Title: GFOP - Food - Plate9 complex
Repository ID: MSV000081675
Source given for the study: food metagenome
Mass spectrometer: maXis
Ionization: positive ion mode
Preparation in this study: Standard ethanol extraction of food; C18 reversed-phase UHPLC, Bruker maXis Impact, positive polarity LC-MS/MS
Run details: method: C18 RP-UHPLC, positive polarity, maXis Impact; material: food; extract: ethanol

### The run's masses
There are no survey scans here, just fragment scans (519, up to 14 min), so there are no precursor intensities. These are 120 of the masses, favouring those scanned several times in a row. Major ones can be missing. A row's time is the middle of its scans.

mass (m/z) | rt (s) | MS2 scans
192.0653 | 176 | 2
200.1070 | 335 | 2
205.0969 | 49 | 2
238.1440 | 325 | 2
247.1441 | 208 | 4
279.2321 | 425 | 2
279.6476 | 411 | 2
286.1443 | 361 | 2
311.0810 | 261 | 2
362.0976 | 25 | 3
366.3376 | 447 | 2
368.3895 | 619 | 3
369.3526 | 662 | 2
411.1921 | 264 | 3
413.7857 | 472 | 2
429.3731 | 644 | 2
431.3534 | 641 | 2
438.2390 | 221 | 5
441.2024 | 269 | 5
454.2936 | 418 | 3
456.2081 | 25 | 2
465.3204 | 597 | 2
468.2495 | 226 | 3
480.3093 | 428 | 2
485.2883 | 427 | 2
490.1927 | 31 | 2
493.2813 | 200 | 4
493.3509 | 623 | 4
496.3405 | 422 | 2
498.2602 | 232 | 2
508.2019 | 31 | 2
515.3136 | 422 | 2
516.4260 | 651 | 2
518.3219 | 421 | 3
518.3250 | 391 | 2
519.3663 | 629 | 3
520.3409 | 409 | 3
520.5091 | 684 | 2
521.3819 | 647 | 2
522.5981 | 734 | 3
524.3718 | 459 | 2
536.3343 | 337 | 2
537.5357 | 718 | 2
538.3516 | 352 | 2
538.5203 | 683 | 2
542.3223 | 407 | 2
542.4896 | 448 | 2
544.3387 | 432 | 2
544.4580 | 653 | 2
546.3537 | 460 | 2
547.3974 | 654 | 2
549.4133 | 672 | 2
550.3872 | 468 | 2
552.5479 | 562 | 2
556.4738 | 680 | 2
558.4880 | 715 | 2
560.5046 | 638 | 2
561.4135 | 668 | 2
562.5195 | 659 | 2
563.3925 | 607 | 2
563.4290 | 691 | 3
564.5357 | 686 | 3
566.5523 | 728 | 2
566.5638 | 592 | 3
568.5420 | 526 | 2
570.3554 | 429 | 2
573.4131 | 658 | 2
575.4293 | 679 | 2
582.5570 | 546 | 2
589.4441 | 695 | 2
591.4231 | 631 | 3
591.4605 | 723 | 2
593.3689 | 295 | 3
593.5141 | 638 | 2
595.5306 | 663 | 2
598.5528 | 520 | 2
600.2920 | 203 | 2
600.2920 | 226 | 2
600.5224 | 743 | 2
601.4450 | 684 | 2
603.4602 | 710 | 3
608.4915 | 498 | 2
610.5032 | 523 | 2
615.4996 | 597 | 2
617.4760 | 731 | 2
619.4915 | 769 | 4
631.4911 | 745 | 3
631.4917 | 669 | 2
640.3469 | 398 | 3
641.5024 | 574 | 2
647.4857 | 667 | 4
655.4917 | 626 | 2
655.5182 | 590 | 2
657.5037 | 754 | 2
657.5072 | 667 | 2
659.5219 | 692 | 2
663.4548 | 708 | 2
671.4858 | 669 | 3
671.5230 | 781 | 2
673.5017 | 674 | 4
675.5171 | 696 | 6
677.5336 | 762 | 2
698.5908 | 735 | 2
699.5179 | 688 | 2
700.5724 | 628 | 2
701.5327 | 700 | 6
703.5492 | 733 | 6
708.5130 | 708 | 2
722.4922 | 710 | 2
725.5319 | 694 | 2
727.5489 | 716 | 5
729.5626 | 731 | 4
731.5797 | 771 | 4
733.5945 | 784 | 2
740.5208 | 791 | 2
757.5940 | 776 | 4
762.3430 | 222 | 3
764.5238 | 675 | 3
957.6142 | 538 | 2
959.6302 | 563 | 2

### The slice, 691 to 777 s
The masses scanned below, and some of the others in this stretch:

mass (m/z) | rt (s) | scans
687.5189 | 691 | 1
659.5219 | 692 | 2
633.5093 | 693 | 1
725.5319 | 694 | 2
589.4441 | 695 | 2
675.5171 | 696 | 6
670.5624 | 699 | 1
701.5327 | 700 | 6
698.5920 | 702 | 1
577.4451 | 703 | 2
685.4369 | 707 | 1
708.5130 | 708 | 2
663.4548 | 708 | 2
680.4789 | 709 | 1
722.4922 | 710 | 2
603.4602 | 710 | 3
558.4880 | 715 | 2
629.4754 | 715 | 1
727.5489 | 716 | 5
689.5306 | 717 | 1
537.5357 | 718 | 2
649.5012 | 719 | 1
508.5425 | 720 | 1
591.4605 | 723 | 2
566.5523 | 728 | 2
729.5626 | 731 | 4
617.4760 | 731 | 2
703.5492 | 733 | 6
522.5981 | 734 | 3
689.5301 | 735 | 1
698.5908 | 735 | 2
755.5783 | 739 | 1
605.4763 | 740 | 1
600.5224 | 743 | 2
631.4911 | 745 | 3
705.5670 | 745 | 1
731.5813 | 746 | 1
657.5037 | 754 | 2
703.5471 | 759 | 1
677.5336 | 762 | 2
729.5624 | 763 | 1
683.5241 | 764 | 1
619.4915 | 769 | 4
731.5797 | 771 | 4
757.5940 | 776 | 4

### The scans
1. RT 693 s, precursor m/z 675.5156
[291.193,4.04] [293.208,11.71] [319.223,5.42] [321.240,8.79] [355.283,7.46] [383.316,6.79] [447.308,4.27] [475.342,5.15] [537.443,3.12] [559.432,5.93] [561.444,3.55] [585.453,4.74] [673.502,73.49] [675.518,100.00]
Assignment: Tentative composition C39H72NaO7+. A better scan would help confirm this.

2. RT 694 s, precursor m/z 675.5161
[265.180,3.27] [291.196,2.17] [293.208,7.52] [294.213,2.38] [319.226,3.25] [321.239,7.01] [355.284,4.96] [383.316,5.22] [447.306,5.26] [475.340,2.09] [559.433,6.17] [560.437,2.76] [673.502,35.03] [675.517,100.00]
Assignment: Tentative composition C39H72NaO7+. Class: Glycerolipids. A better scan would help confirm this.
Assigned peaks: m/z 265.180 C16H25O3+ | m/z 291.196 C18H27O3+ | m/z 293.208 C16H30NaO3+ | m/z 319.226 C20H31O3+ | m/z 321.239 C18H34NaO3+ | m/z 355.284 C21H39O4+ | m/z 383.316 C23H43O4+ | m/z 447.306 C25H44NaO5+ | m/z 475.340 C27H48NaO5+ | m/z 559.433 C33H60NaO5+ | m/z 675.517 C39H72NaO7+ (precursor)

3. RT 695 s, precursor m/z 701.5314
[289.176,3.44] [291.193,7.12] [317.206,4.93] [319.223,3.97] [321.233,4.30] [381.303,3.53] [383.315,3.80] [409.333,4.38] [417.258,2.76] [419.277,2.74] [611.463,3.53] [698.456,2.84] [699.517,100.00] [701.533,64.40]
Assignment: Tentative composition C41H74NaO7+. A better scan would help confirm this.

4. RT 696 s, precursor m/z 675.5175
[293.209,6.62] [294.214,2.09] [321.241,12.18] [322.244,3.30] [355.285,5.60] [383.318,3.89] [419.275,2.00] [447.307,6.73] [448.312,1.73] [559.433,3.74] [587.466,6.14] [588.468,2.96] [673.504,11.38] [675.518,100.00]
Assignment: Tentative composition C39H72NaO7+.
Assigned peaks: m/z 355.285 C21H39O4+ | m/z 419.275 C23H40NaO5+ | m/z 447.307 C25H44NaO5+ | m/z 559.433 C33H60NaO5+ | m/z 675.518 C39H72NaO7+ (precursor)

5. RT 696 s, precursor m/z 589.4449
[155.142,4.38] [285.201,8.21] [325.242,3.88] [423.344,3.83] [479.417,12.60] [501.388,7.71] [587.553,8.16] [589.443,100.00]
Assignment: Tentative composition C34H62NaO6+.

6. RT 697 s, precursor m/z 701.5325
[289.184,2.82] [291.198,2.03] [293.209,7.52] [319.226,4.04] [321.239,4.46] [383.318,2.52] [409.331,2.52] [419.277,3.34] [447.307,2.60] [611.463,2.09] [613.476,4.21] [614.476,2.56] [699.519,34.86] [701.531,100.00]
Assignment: Tentative composition C41H74NaO7+. A better scan would help confirm this.

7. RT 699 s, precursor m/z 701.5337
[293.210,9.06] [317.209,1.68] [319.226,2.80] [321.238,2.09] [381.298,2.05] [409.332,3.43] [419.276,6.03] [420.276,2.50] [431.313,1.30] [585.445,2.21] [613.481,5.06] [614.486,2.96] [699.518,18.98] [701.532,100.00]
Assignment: Tentative composition C41H74NaO7+.
Assigned peaks: m/z 319.226 C20H31O3+ | m/z 321.238 C18H34NaO3+ | m/z 409.332 C25H45O4+ | m/z 585.445 C35H62NaO5+ | m/z 701.532 C41H74NaO7+ (precursor)

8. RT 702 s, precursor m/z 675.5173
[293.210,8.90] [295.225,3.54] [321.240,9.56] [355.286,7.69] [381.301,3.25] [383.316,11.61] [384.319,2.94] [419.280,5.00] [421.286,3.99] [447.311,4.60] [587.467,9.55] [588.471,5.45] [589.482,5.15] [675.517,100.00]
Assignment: Tentative composition C39H72NaO7+.
Assigned peaks: m/z 293.210 C18H29O3+ | m/z 321.240 C18H34NaO3+ | m/z 355.286 C21H39O4+ | m/z 381.301 C23H41O4+ | m/z 383.316 C23H43O4+ | m/z 587.467 C37H63O5+ | m/z 675.517 C39H72NaO7+ (precursor)

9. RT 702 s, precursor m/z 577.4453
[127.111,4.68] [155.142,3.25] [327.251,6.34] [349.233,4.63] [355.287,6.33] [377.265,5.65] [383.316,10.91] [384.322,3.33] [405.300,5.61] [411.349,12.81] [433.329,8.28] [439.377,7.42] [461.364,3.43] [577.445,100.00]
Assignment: Ion formula C33H62NaO6+; adduct and structure open.
Assigned peaks: m/z 127.111 C8H15O+ | m/z 155.142 C10H19O+ | m/z 349.233 C19H34NaO4+ | m/z 377.265 C21H38NaO4+ | m/z 383.316 C23H43O4+ | m/z 433.329 C25H46NaO4+ | m/z 577.445 C33H62NaO6+ (precursor)

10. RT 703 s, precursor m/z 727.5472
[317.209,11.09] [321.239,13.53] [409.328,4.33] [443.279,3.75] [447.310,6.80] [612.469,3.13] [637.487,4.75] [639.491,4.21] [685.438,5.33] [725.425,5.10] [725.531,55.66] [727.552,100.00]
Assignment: Tentative composition C43H76NaO7+. A better scan would help confirm this.

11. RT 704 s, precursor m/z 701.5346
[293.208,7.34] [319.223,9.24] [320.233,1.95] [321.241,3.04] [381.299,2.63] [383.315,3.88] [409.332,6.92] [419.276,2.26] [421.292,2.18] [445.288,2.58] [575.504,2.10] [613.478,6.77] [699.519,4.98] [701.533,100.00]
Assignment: Tentative composition C41H74NaO7+.
Assigned peaks: m/z 293.208 C16H30NaO3+ | m/z 319.223 C18H32NaO3+ | m/z 320.233 C20H32O3+• | m/z 383.315 C23H43O4+ | m/z 409.332 C25H45O4+ | m/z 419.276 C23H40NaO5+ | m/z 575.504 C37H67O4+ | m/z 613.478 C37H66NaO5+ | m/z 701.533 C41H74NaO7+ (precursor)

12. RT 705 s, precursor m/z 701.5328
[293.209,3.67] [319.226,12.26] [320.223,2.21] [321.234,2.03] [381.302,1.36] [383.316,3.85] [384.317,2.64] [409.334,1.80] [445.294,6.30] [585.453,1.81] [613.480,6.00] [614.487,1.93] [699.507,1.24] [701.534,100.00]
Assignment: Tentative composition C41H74NaO7+.
Assigned peaks: m/z 319.226 C20H31O3+ | m/z 383.316 C23H43O4+ | m/z 701.534 C41H74NaO7+ (precursor)

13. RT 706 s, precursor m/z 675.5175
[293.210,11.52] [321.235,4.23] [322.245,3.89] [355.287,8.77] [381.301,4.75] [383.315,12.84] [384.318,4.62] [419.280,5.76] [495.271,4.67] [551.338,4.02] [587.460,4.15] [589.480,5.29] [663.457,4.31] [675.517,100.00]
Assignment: Tentative composition C39H72NaO7+.
Assigned peaks: m/z 293.210 C18H29O3+ | m/z 381.301 C23H41O4+ | m/z 383.315 C23H43O4+ | m/z 587.460 C35H64NaO5+ | m/z 675.517 C39H72NaO7+ (precursor)

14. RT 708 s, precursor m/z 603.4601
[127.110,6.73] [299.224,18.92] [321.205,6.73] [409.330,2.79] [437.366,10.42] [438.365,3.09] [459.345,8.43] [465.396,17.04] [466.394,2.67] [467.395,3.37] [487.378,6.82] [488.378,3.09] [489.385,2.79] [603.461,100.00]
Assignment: Tentative composition C35H64NaO6+. A better scan would help confirm this.

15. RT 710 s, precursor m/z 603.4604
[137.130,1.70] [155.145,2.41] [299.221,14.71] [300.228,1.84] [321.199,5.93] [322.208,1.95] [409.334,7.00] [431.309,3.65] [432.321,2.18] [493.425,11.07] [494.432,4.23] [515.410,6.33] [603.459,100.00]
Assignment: Tentative composition C35H64NaO6+.
Assigned peaks: m/z 299.221 C17H31O4+ | m/z 493.425 C31H57O4+ | m/z 515.410 C33H55O4+ | m/z 603.459 C35H64NaO6+ (precursor)

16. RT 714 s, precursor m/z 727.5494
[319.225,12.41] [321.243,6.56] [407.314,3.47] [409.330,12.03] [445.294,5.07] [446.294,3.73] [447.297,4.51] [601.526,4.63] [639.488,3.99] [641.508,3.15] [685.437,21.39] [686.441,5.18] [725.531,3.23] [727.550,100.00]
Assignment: Tentative composition C43H76NaO7+.

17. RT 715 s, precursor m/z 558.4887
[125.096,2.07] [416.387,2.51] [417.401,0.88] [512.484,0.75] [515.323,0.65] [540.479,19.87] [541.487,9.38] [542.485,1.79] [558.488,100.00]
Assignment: Ion formula C36H64NO3+; adduct and structure open. A better scan would help confirm this.
Assigned peaks: m/z 125.096 C8H13O+ | m/z 416.387 C28H50NO+ | m/z 540.479 C36H62NO2+ | m/z 541.487 C36H63NO2+• | m/z 558.488 C36H64NO3+ (precursor)

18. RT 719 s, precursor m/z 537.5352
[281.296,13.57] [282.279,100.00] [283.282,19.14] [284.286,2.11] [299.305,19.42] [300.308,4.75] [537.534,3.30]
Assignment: Tentatively N-[2-(hexadecanoylamino)ethyl]hexadecanamide, CCCCCCCCCCCCCCCC(=O)NCCNC(=O)CCCCCCCCCCCCCCC or a related isomer (C34H68N2O2, [M+H]+).
Assigned peaks: m/z 281.296 C18H37N2+ | m/z 282.279 C18H36NO+ | m/z 299.305 C18H39N2O+ | m/z 537.534 C34H69N2O2+ (precursor)

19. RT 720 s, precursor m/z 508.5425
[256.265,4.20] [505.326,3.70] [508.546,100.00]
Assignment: Ion formula C34H70NO+; adduct and structure open. A better scan would help confirm this.

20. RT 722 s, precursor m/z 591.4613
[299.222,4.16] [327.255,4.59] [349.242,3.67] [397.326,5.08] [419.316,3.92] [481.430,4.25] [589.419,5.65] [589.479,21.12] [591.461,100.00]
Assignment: Ion formula C34H64NaO6+; adduct and structure open. A better scan would help confirm this.

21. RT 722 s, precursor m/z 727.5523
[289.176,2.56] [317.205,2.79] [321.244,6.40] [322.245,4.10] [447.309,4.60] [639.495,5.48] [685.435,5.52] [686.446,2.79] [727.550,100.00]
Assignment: Tentative composition C43H76NaO7+. A better scan would help confirm this.

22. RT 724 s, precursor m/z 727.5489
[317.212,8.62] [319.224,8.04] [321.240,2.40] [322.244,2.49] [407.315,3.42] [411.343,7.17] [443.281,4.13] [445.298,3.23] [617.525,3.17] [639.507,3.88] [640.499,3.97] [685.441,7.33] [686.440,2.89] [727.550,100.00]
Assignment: Tentative composition C43H76NaO7+.
Assigned peaks: m/z 317.212 C20H29O3+ | m/z 319.224 C18H32NaO3+ | m/z 407.315 C25H43O4+ | m/z 411.343 C23H48NaO4+ | m/z 617.525 C41H70NaO2+ | m/z 640.499 C39H69NaO5+• | m/z 727.550 C43H76NaO7+ (precursor)

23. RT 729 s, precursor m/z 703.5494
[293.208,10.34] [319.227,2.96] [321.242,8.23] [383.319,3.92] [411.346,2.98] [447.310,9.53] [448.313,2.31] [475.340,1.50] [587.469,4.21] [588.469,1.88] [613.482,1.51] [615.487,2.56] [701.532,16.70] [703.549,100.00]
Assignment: Tentative composition C41H76NaO7+.

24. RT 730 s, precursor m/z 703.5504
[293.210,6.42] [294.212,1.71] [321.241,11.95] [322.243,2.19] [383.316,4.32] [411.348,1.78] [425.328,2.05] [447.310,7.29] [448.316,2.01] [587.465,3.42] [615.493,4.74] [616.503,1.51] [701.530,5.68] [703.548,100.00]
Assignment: Tentative composition C41H76NaO7+.
Assigned peaks: m/z 293.210 C18H29O3+ | m/z 383.316 C23H43O4+ | m/z 411.348 C25H47O4+ | m/z 425.328 C25H45O5+ | m/z 587.465 C35H64NaO5+ | m/z 615.493 C37H68NaO5+ | m/z 703.548 C41H76NaO7+ (precursor)

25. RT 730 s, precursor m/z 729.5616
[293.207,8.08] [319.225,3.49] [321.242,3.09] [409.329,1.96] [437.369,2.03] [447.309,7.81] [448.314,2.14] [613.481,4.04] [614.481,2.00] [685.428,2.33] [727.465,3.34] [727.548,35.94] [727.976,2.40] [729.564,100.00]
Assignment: Tentative composition C43H78NaO7+. A better scan would help confirm this.

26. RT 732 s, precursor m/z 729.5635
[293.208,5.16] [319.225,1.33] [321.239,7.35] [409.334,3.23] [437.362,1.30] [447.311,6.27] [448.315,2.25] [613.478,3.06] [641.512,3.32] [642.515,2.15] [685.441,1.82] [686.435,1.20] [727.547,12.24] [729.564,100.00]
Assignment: Tentative composition C43H78NaO7+.
Assigned peaks: m/z 293.208 C16H30NaO3+ | m/z 321.239 C18H34NaO3+ | m/z 437.362 C27H49O4+ | m/z 447.311 C27H43O5+ | m/z 613.478 C37H66NaO5+ | m/z 642.515 C39H71NaO5+• | m/z 729.564 C43H78NaO7+ (precursor)

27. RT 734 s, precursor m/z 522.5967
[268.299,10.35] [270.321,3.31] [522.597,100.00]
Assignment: Ion formula C36H76N+; adduct and structure open. A better scan would help confirm this.
Assigned peaks: m/z 268.299 C18H38N+ | m/z 522.597 C36H76N+ (precursor)

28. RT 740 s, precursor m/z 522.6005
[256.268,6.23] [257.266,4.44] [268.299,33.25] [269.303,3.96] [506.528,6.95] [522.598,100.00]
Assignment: Tentative composition C36H76N+. A better scan would help confirm this.
Assigned peaks: m/z 268.299 C18H38N+ | m/z 522.598 C36H76N+ (precursor)
Chance of each structure for C36H76N [M]+: 0.08 diethyl(dihexadecyl)azanium, CCCCCCCCCCCCCCCC[N+](CC)(CC)CCCCCCCCCCCCCCCC | 0.04 didecyl(dioctyl)azanium, CCCCCCCCCC[N+](CCCCCCCC)(CCCCCCCC)CCCCCCCCCC | 0.03 CCCCCCCCCCCCCCCCC[N+](C)(CC)CCCCCCCCCCCCCCCC (in silico) | 0.85 other

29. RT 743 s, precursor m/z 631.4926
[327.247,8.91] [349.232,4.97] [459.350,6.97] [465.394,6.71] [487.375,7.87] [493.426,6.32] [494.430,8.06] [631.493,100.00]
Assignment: Ion formula C37H68NaO6+; adduct and structure open.
Assigned peaks: m/z 465.394 C29H53O4+ | m/z 487.375 C29H52NaO4+ | m/z 493.426 C31H57O4+ | m/z 631.493 C37H68NaO6+ (precursor)

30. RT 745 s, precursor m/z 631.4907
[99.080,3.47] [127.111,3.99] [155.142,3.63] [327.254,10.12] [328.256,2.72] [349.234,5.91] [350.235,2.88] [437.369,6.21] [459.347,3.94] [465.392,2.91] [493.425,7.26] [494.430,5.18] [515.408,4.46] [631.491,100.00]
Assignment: Tentative composition C37H68NaO6+.
Assigned peaks: m/z 99.080 C6H11O+ | m/z 127.111 C8H15O+ | m/z 155.142 C10H19O+ | m/z 327.254 C19H35O4+ | m/z 349.234 C19H34NaO4+ | m/z 493.425 C31H57O4+ | m/z 515.408 C31H56NaO4+ | m/z 631.491 C37H68NaO6+ (precursor)

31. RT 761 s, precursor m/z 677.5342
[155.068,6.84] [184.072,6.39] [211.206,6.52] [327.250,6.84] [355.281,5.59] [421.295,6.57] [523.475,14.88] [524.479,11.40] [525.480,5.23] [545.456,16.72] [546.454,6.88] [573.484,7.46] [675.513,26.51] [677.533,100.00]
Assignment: Tentative composition C39H74NaO7+.
Assigned peaks: m/z 155.068 C6H12NaO3+ | m/z 211.206 C14H27O+ | m/z 327.250 C17H36NaO4+ | m/z 545.456 C33H62NaO4+ | m/z 677.533 C39H74NaO7+ (precursor)

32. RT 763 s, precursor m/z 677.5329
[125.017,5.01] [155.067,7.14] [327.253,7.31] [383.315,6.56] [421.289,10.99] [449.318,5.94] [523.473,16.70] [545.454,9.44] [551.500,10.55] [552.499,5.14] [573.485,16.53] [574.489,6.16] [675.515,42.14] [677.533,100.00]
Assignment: Tentative composition C39H74NaO7+.
Assigned peaks: m/z 155.067 C6H12NaO3+ | m/z 327.253 C19H35O4+ | m/z 383.315 C23H43O4+ | m/z 421.289 C23H42NaO5+ | m/z 523.473 C33H63O4+ | m/z 545.454 C33H62NaO4+ | m/z 677.533 C39H74NaO7+ (precursor)

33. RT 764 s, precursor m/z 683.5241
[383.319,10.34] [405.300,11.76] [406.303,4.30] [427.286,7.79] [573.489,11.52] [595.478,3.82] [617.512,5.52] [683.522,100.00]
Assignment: Tentative composition C41H72NaO6+.
Assigned peaks: m/z 405.300 C25H41O4+ | m/z 573.489 C37H65O4+ | m/z 683.522 C41H72NaO6+ (precursor)

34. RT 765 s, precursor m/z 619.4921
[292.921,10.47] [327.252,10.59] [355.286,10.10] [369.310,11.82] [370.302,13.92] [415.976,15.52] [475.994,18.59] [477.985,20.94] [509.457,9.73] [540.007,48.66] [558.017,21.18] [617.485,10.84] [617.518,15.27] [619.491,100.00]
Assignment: Ion formula C36H68NaO6+; adduct and structure open.

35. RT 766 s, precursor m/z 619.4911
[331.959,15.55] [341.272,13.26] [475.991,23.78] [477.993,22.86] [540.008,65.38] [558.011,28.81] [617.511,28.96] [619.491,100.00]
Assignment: Ion formula C36H68NaO6+; adduct and structure open. A better scan would help confirm this. Much of the strong signal is not assigned to this ion.

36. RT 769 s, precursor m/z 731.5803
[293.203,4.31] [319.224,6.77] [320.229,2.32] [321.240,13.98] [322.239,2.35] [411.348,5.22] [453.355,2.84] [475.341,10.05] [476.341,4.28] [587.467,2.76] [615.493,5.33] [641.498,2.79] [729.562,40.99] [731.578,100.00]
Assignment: Tentative composition C43H80NaO7+. This ion alone may not settle the call.

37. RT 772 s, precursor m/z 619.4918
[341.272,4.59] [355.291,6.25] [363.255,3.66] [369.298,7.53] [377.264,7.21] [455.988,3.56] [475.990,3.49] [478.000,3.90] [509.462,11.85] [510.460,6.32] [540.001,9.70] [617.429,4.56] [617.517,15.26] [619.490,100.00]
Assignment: Ion formula C36H68NaO6+; adduct and structure open.

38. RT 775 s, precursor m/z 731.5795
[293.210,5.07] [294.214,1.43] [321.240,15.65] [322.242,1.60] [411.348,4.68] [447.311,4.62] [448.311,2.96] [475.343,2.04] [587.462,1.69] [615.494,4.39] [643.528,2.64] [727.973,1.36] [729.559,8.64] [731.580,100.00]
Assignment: Tentative composition C43H80NaO7+.
Assigned peaks: m/z 293.210 C18H29O3+ | m/z 321.240 C18H34NaO3+ | m/z 411.348 C25H47O4+ | m/z 587.462 C35H64NaO5+ | m/z 615.494 C37H68NaO5+ | m/z 731.580 C43H80NaO7+ (precursor)

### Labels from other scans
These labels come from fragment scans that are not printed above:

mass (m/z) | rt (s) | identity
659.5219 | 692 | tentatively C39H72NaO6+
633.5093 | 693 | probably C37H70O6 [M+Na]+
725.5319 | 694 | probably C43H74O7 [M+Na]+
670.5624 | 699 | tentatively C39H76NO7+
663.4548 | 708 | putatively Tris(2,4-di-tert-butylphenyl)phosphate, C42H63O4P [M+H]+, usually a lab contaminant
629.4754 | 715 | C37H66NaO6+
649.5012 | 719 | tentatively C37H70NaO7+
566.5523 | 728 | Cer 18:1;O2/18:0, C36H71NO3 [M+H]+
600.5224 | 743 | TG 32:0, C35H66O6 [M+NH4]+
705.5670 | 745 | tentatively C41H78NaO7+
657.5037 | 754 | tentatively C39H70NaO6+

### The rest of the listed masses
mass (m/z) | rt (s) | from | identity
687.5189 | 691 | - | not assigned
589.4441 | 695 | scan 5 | tentatively C34H62NaO6+
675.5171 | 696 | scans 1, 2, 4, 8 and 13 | tentatively C39H72NaO7+
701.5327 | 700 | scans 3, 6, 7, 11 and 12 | tentatively C41H74NaO7+
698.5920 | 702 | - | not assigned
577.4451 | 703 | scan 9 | C33H62NaO6+
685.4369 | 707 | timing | probably [M+Na]+ of the molecule that gives 663.4548 (putatively Tris(2,4-di-tert-butylphenyl)phosphate), usually a lab contaminant
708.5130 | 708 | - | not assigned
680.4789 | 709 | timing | probably [M+NH4]+ of the molecule that gives 663.4548 (putatively Tris(2,4-di-tert-butylphenyl)phosphate), usually a lab contaminant
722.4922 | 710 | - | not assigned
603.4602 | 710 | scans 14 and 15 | tentatively C35H64NaO6+
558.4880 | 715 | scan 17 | probably C36H64NO3+
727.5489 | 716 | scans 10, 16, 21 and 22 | tentatively C43H76NaO7+
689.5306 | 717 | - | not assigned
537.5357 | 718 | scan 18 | tentatively N-[2-(hexadecanoylamino)ethyl]hexadecanamide or an isomer, C34H68N2O2 [M+H]+, usually a lab contaminant
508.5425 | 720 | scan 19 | probably C34H70NO+
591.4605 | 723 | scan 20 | probably C34H64NaO6+
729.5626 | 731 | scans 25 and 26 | tentatively C43H78NaO7+
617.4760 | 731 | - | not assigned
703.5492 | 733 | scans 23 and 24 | tentatively C41H76NaO7+
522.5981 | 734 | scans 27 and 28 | probably C36H76N+
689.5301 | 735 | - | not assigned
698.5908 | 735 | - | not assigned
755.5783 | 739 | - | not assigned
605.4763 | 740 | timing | probably [M+Na]+ of the molecule that gives 600.5224 (TG 32:0)
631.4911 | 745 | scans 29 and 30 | C37H68NaO6+
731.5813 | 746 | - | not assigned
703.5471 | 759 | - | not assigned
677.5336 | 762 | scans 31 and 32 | tentatively C39H74NaO7+
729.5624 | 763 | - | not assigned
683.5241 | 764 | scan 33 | tentatively C41H72NaO6+
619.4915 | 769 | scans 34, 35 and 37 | probably C36H68NaO6+
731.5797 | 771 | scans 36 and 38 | tentatively C43H80NaO7+
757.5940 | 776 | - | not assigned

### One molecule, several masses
- At 708 s, 3 masses probably come from one molecule, putatively Tris(2,4-di-tert-butylphenyl)phosphate (C42H63O4P), usually a lab contaminant: 663.4548 [M+H]+, 685.4369 [M+Na]+ and 680.4789 [M+NH4]+.
- At 743 s, 2 masses probably come from one molecule, TG 32:0 (C35H66O6): 600.5224 [M+NH4]+ and 605.4763 [M+Na]+.